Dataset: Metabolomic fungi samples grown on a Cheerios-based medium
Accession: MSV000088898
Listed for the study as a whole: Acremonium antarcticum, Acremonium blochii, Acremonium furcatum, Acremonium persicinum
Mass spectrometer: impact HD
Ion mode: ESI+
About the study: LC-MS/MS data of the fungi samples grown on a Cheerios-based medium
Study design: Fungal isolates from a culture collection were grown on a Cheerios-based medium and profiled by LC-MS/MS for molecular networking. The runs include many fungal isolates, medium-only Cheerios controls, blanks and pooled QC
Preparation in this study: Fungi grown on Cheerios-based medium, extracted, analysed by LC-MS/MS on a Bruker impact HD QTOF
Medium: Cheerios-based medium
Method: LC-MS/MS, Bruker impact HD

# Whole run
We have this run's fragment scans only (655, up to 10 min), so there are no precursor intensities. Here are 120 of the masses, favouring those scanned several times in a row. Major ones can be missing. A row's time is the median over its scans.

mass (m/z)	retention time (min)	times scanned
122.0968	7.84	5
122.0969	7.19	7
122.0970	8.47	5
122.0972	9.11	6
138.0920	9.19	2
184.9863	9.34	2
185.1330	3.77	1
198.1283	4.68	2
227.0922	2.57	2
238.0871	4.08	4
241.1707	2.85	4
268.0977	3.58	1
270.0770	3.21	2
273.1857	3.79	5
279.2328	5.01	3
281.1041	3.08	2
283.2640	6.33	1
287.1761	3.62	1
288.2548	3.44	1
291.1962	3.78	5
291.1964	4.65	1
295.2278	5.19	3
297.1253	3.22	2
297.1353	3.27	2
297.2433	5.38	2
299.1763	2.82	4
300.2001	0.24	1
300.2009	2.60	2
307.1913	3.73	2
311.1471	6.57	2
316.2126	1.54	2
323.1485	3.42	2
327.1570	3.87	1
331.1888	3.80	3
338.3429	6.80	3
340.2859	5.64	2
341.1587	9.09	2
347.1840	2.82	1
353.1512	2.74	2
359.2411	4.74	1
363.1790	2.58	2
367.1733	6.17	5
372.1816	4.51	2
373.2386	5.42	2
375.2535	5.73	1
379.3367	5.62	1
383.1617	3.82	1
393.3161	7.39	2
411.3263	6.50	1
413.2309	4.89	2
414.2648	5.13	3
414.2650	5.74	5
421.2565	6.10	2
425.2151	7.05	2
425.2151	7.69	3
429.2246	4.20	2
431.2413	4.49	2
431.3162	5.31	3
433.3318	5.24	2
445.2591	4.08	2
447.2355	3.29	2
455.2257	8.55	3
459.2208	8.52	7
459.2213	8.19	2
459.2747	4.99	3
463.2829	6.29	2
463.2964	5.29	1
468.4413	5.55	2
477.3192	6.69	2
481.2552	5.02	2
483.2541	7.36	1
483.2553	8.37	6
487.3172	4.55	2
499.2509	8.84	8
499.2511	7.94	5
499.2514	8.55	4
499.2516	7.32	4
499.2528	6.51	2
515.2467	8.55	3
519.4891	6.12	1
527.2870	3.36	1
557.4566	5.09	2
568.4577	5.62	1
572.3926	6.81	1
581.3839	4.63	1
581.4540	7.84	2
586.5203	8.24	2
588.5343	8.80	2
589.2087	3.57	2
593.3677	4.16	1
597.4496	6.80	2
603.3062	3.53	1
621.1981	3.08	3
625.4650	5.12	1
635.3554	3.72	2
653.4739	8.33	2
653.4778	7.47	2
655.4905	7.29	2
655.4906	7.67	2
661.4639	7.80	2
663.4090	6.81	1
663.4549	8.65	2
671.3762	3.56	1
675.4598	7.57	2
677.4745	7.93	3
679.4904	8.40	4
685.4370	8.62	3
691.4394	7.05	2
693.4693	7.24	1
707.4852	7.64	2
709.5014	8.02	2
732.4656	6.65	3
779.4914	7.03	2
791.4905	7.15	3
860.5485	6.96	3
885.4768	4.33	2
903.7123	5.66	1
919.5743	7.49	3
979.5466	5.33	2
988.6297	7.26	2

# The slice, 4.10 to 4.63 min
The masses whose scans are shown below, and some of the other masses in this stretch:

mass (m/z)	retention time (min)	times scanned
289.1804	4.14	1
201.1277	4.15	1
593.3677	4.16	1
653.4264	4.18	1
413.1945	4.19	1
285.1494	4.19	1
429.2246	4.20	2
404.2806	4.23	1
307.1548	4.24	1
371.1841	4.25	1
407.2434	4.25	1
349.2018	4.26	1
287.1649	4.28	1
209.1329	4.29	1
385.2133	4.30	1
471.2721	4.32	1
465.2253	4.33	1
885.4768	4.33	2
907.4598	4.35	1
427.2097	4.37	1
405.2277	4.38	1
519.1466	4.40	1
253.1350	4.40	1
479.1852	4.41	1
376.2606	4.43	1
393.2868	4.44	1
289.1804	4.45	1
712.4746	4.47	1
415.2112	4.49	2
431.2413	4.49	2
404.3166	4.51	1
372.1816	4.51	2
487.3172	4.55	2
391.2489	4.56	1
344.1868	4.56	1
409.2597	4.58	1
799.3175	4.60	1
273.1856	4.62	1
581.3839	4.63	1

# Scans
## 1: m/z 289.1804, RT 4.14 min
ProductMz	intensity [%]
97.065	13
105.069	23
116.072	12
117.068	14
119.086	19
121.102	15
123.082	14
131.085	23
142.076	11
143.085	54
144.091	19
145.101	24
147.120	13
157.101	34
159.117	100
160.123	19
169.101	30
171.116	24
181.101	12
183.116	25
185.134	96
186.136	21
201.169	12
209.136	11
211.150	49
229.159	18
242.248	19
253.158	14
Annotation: Tentative composition C18H25O3+. This ion alone may not settle the call.
Peak assignments: 229.159 C16H21O+ loss of C2H4O2; 211.150 C16H19+ loss of C2H6O3; 185.134 C14H17+; 169.101 C13H13+; 159.117 C12H15+; 143.085 C11H11+; 131.085 C10H11+; 123.082 C8H11O+; 121.102 C9H13+; 119.086 C9H11+; 105.069 C8H9+; 97.065 C6H9O+

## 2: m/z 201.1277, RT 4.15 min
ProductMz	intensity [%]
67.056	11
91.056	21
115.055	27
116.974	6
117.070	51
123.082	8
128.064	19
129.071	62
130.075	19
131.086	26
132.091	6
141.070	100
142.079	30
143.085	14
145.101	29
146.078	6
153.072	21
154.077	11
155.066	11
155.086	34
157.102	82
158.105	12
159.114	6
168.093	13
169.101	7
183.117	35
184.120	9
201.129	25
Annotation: Composition C14H17O+; not identified further.
Peak assignments: 201.129 precursor; 183.117 C14H15+ loss of H2O; 169.101 C13H13+ loss of CH4O; 168.093 C13H12+•; 157.102 C12H13+ loss of C2H4O; 155.086 C12H11+ loss of C2H6O; 143.085 C11H11+ loss of C3H6O; 142.079 C11H10+•; 141.070 C11H9+ loss of C3H8O; 131.086 C10H11+ loss of C4H6O; 129.071 C10H9+ loss of C4H8O; 123.082 C8H11O+ loss of C6H6; 117.070 C9H9+ loss of C5H8O; 115.055 C9H7+ loss of C5H10O

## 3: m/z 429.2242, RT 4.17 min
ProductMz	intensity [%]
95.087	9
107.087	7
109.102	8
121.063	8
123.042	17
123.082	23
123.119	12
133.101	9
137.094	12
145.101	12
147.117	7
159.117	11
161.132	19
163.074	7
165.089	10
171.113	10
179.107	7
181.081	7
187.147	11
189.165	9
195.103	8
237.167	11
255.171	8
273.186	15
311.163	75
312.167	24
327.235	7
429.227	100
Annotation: Ion C23H34NaO6+, likely [M+Na]+ of C23H34O6; structure open. A better scan would help confirm this.
Possible structures for C23H34O6 [M+Na]+ (probability): 13% CC(CCO)C(=O)OC1CCC=C2C=CC(C)C(CCC3CC(O)CC(=O)O3)C21; 4% CC(O)C(C)C(=O)OC1CCC=C2C=CC(C)C(CCC3CC(O)CC(=O)O3)C21 (in silico); 83% other
Peak assignments: 429.227 precursor; 311.163 C18H24NaO3+; 273.186 C18H25O2+; 195.103 C11H15O3+; 189.165 C14H21+; 179.107 C11H15O2+; 165.089 C8H14NaO2+; 163.074 C8H12NaO2+; 161.132 C12H17+; 159.117 C12H15+; 147.117 C11H15+; 137.094 C7H14NaO+; 123.082 C8H11O+; 121.063 C6H10NaO+; 109.102 C8H13+

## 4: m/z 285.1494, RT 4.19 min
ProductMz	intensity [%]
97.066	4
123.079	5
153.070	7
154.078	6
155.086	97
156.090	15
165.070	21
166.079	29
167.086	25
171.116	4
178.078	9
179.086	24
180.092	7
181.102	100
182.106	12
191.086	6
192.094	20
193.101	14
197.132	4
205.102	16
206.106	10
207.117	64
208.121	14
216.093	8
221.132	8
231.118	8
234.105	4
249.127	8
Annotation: Composition C18H21O3+; not identified further. Likely class: Naphthalenes.
Peak assignments: 231.118 C18H15+ loss of 3 H2O; 207.117 C16H15+ loss of C2H6O3; 205.102 C16H13+; 193.101 C15H13+ loss of C3H8O3; 192.094 C15H12+•; 191.086 C15H11+; 181.102 C14H13+; 179.086 C14H11+; 167.086 C13H11+; 166.079 C13H10+•; 165.070 C13H9+; 155.086 C12H11+; 153.070 C12H9+

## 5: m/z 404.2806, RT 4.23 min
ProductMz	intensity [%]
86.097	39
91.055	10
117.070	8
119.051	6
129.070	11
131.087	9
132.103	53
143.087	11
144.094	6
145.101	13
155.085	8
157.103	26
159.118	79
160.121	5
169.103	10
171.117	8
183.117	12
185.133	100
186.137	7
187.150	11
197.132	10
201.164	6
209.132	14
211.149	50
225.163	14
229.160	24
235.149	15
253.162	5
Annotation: Fragments with one fitting formula: 171.117 C13H15+, 159.118 C12H15+, 132.103 C6H14NO2+, 117.070 C9H9+, 91.055 C7H7+.

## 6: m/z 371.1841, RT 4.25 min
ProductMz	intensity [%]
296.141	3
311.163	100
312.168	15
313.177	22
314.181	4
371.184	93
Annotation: Composition C20H28NaO5+; not identified further.
Peak assignments: 371.184 precursor; 311.163 C18H24NaO3+ loss of C2H4O2

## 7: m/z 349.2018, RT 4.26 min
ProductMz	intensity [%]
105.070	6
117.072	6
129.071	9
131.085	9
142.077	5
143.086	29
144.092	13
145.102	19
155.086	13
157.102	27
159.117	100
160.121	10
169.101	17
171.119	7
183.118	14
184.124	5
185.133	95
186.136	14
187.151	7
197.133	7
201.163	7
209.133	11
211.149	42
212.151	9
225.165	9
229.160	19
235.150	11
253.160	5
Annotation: Ion C20H29O5+, likely [M+H]+ of C20H28O5; structure open.
Peak assignments: 253.160 C18H21O+; 235.150 C18H19+; 229.160 C16H21O+; 225.165 C17H21+; 211.149 C16H19+; 197.133 C15H17+; 185.133 C14H17+; 183.118 C14H15+; 169.101 C13H13+; 159.117 C12H15+; 157.102 C12H13+; 155.086 C12H11+; 145.102 C11H13+; 143.086 C11H11+; 129.071 C10H9+; 105.070 C8H9+

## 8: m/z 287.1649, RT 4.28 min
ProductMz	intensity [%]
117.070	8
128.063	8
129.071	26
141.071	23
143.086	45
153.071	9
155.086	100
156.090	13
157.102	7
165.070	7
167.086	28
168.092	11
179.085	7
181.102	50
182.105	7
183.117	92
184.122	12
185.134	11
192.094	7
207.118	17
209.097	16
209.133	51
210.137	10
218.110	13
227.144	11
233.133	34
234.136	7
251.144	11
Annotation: Composition C18H23O3+; not identified further.
Peak assignments: 251.144 C18H19O+ loss of 2 H2O; 233.133 C18H17+ loss of 3 H2O; 227.144 C16H19O+ loss of C2H4O2; 218.110 C17H14+•; 209.133 C16H17+ loss of C2H6O3; 209.097 C15H13O+; 207.118 C16H15+; 185.134 C14H17+; 183.117 C14H15+; 181.102 C14H13+; 167.086 C13H11+; 157.102 C12H13+; 155.086 C12H11+; 153.071 C12H9+; 143.086 C11H11+; 141.071 C11H9+; 129.071 C10H9+; 117.070 C9H9+

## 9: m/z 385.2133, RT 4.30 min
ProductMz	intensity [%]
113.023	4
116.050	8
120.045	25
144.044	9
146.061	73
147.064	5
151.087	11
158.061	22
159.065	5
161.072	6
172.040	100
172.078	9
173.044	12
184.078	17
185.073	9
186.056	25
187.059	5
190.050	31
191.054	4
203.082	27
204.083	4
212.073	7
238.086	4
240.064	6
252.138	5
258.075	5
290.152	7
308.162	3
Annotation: Composition C22H29N2O4+; not identified further.
Peak assignments: 238.086 C15H12NO2+; 203.082 C11H11N2O2+; 190.050 C10H8NO3+; 186.056 C11H8NO2+; 172.040 C10H6NO2+; 161.072 C9H9N2O+; 158.061 C10H8NO+; 151.087 C8H11N2O+; 146.061 C9H8NO+; 144.044 C9H6NO+; 120.045 C7H6NO+; 116.050 C8H6N+

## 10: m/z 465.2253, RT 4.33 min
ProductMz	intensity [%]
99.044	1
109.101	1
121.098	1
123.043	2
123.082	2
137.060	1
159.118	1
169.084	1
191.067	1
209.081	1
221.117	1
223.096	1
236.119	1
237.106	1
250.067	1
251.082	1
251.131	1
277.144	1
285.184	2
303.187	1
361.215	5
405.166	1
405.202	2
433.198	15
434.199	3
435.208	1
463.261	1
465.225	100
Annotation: Tentative composition C26H34NaO6+. This ion alone may not settle the call.

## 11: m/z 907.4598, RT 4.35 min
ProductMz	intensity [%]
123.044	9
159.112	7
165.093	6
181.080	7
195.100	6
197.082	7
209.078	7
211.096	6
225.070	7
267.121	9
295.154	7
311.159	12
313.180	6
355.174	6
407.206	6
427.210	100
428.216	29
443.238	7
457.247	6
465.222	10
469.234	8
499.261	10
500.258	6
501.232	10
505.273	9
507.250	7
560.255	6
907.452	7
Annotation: Tentative composition C52H68NaO12+. This ion alone may not settle the call.
Peak assignments: 505.273 C33H38NaO3+; 501.232 C22H38NaO11+; 465.222 C33H30NaO+; 457.247 C23H37O9+; 427.210 C23H32NaO6+; 407.206 C20H32NaO7+; 355.174 C16H28NaO7+; 313.180 C20H25O3+; 295.154 C14H24NaO5+; 211.096 C9H16NaO4+; 197.082 C10H13O4+; 195.100 C9H16NaO3+

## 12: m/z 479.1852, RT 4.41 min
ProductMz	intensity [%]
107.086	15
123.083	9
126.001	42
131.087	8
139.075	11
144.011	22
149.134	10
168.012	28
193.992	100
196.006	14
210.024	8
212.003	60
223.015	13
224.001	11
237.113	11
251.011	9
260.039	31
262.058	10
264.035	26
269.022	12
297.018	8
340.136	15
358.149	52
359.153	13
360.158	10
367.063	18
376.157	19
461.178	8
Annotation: Fragments with one fitting formula: 149.134 C11H17+, 107.086 C8H11+.

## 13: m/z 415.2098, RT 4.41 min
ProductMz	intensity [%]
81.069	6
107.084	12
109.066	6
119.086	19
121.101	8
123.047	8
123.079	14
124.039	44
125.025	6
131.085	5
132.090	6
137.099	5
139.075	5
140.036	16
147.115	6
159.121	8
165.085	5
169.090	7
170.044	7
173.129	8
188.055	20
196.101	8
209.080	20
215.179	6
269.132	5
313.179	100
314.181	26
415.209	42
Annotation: Tentative composition C22H32NaO6+.
Peak assignments: 415.209 precursor; 313.179 C18H26NaO3+; 209.080 C9H14NaO4+; 139.075 C8H11O2+; 131.085 C10H11+; 123.079 C6H12NaO+; 121.101 C9H13+; 119.086 C9H11+; 109.066 C7H9O+

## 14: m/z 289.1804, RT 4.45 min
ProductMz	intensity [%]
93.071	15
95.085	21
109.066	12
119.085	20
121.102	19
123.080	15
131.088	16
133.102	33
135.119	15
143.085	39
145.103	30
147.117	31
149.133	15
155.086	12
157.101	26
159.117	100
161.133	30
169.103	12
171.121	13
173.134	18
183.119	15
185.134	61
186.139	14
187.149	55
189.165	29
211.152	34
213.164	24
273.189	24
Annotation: Composition C18H25O3+; not identified further.
Possible structures for C18H26O4 [M+H-H2O]+ (probability): 10% Compactin diol lactone, CC1C=CC2=CCCC(O)C2C1CCC1CC(O)CC(=O)O1; 7% CC1C=C2C=CCC(CCC3CC(O)CC(=O)O3)C2C(O)C1; 83% other
Peak assignments: 213.164 C16H21+ loss of C2H4O3; 189.165 C14H21+; 187.149 C14H19+; 185.134 C14H17+; 183.119 C14H15+; 173.134 C13H17+; 169.103 C13H13+; 161.133 C12H17+; 159.117 C12H15+; 157.101 C12H13+; 155.086 C12H11+; 149.133 C11H17+; 147.117 C11H15+; 133.102 C10H13+; 121.102 C9H13+; 109.066 C7H9O+; 95.085 C7H11+

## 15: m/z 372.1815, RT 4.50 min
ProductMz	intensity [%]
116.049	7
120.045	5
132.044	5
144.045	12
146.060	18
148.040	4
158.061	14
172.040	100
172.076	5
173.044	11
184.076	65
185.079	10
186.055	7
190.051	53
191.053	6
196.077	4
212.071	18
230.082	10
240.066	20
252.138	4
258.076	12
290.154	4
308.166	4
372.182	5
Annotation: Best formula C21H25NO5 as [M+H]+; not identified further.
Peak assignments: 372.182 precursor; 308.166 C20H22NO2+ loss of CH2O2 + H2O; 258.076 C14H12NO4+; 240.066 C14H10NO3+; 230.082 C13H12NO3+; 190.051 C10H8NO3+; 186.055 C11H8NO2+; 184.076 C12H10NO+; 172.076 C11H10NO+; 172.040 C10H6NO2+; 158.061 C10H8NO+; 146.060 C9H8NO+; 144.045 C9H6NO+; 120.045 C7H6NO+; 116.049 C8H6N+

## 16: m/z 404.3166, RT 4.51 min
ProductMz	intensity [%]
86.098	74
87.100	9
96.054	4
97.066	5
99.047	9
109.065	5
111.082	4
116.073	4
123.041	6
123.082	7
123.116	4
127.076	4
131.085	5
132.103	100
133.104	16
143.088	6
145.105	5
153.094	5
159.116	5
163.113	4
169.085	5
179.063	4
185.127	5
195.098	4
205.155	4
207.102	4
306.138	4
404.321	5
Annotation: Ion C25H42NO3+, likely [M+H]+ of C25H41NO3; structure open. Likely class: Carboxylic acids and derivatives.
Peak assignments: 404.321 precursor; 132.103 C6H14NO2+; 123.082 C8H11O+; 111.082 C7H11O+; 109.065 C7H9O+; 97.066 C6H9O+; 86.098 C5H12N+

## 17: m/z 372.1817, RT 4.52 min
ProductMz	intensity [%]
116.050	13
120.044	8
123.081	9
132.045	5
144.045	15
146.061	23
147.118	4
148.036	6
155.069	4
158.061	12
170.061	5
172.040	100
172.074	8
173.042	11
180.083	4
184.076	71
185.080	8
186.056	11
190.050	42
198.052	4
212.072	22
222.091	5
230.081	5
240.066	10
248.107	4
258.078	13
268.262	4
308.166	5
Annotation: Fragments with one fitting formula: 123.081 C8H11O+, 116.050 C8H6N+.

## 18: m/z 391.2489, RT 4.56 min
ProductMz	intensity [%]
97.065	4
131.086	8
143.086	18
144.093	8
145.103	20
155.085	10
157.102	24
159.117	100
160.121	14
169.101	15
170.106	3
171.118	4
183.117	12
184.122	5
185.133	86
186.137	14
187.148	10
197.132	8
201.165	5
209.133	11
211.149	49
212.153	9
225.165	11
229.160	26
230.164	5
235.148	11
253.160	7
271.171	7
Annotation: Mevastatin, C23H34O5, [M+H]+, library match (level 2). SMILES C12=CCCC(OC(=O)C(C)CC)C1C(CCC1CC(O)CC(=O)O1)C(C)C=C2 Regioisomers cannot be ruled out by MS2. (Organoheterocyclic compounds / Lactones).
Peak assignments: 271.171 C18H23O2+; 229.160 C16H21O+; 225.165 C17H21+; 211.149 C16H19+; 209.133 C16H17+; 201.165 C15H21+; 187.148 C14H19+; 185.133 C14H17+; 183.117 C14H15+; 171.118 C13H15+; 169.101 C13H13+; 159.117 C12H15+; 157.102 C12H13+; 145.103 C11H13+; 143.086 C11H11+; 131.086 C10H11+

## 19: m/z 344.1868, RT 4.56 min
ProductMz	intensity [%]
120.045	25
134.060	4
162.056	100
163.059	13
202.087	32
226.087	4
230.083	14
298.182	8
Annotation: Composition C20H26NO4+; not identified further.
Peak assignments: 298.182 C19H24NO2+ loss of CH2O2; 230.083 C13H12NO3+; 202.087 C12H12NO2+; 162.056 C9H8NO2+; 120.045 C7H6NO+

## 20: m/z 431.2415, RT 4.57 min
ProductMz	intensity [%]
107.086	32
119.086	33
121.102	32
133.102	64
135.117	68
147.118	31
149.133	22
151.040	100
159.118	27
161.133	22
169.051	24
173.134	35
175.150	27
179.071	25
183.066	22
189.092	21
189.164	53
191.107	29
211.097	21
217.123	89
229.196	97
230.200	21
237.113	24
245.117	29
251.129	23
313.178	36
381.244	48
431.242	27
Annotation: Ion C23H36NaO6+, likely [M+Na]+ of C23H36O6; structure open. Likely class: Hydroxy acids and derivatives. This ion alone may not settle the call.
Peak assignments: 431.242 precursor; 313.178 C18H26NaO3+; 251.129 C14H19O4+; 245.117 C15H17O3+; 237.113 C13H17O4+; 229.196 C17H25+; 217.123 C14H17O2+; 211.097 C11H15O4+; 191.107 C12H15O2+; 189.164 C14H21+; 189.092 C12H13O2+; 183.066 C9H11O4+; 179.071 C10H11O3+; 175.150 C13H19+; 173.134 C13H17+; 169.051 C8H9O4+; 161.133 C12H17+; 159.118 C12H15+; 151.040 C8H7O3+; 149.133 C11H17+; 147.118 C11H15+; 135.117 C10H15+; 133.102 C10H13+; 121.102 C9H13+; 119.086 C9H11+; 107.086 C8H11+

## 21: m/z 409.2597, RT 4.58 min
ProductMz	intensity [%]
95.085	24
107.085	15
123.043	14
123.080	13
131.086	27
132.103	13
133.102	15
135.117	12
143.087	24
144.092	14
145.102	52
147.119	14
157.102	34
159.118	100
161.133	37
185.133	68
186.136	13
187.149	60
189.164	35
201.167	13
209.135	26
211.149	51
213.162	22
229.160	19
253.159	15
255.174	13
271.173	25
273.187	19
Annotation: Ion C23H37O6+, likely [M+H]+ of C23H36O6; structure open. Likely class: Hydroxy acids and derivatives.
Possible structures for C23H36O6 [M+H]+ (probability): 26% Mevinic acid, CCC(C)C(=O)OC1CCC=C2C=CC(C)C(CCC(O)CC(O)CC(=O)O)C21; 6% CCC(C)C(=O)OC1CC(C)C=C2C=CCC(CCC(O)CC(O)CC(=O)O)C21; 4% CCC(C)OC(=O)C1CCC=C2C=CC(C)C(CCC(O)CC(O)CC(=O)O)C21; 64% other
Peak assignments: 229.160 C16H21O+; 211.149 C16H19+; 189.164 C14H21+; 187.149 C14H19+; 185.133 C14H17+; 161.133 C12H17+; 159.118 C12H15+; 157.102 C12H13+; 145.102 C11H13+; 143.087 C11H11+; 135.117 C10H15+; 133.102 C10H13+; 131.086 C10H11+; 123.080 C8H11O+

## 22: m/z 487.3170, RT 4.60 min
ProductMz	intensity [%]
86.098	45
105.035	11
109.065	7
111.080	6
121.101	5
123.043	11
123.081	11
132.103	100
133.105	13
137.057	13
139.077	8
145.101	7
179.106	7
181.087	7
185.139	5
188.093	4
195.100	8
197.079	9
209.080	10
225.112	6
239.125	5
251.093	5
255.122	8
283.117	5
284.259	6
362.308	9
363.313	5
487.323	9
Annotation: Fragments with one fitting formula: 145.101 C11H13+, 139.077 C8H11O2+, 132.103 C6H14NO2+, 123.081 C8H11O+, 109.065 C7H9O+.

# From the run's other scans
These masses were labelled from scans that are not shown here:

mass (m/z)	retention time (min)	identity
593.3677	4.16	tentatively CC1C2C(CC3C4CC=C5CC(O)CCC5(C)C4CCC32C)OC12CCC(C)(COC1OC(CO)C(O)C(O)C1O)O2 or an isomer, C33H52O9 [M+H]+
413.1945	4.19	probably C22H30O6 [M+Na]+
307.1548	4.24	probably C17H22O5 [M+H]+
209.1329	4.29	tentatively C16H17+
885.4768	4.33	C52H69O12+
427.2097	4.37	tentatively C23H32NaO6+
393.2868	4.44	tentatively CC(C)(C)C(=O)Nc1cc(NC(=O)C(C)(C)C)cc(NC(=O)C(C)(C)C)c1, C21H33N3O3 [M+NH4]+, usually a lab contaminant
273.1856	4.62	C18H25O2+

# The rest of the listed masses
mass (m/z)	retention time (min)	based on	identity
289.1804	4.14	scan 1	tentatively C18H25O3+
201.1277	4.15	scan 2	C14H17O+
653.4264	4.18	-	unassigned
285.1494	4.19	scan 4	C18H21O3+
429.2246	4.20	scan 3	probably C23H34O6 [M+Na]+
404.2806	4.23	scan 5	unassigned
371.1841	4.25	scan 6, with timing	probably [M+Na]+ of the molecule that gives 349.2018 (C20H28O5)
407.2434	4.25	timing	probably [M+H]+ of the molecule that gives 429.2246 (C23H34O6)
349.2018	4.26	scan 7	probably C20H28O5 [M+H]+
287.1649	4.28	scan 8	C18H23O3+
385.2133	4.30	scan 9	C22H29N2O4+
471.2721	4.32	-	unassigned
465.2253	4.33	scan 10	tentatively C26H34NaO6+
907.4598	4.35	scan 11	tentatively C52H68NaO12+
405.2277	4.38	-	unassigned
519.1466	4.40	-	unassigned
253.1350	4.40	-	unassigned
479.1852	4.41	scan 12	unassigned
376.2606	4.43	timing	probably [M+H]+ of the molecule that gives 393.2868 (C21H33N3O3), usually a lab contaminant
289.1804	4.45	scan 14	C18H25O3+
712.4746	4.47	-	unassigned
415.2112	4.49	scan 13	tentatively C22H32NaO6+
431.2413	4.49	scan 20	probably C23H36O6 [M+Na]+
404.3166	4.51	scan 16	probably C25H41NO3 [M+H]+
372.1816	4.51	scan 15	probably C21H25NO5 [M+H]+
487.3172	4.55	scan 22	unassigned
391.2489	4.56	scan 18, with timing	putatively Mevastatin, C23H34O5 [M+H]+, though it may just be [M+H-H2O]+ of the molecule that gives 409.2597 (C23H36O6)
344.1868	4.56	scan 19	C20H26NO4+
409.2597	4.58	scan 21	probably C23H36O6 [M+H]+
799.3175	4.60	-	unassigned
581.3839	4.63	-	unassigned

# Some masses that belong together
- At 4.20 min, 2 masses probably come from one molecule, C23H34O6: 429.2246 [M+Na]+ and 407.2434 [M+H]+.
- At 4.26 min, 2 masses probably come from one molecule, C20H28O5: 349.2018 [M+H]+ and 371.1841 [M+Na]+.
- At 4.44 min, 2 masses probably come from one molecule, tentatively CC(C)(C)C(=O)Nc1cc(NC(=O)C(C)(C)C)cc(NC(=O)C(C)(C)C)c1 (C21H33N3O3), usually a lab contaminant: 393.2868 [M+NH4]+ and 376.2606 [M+H]+.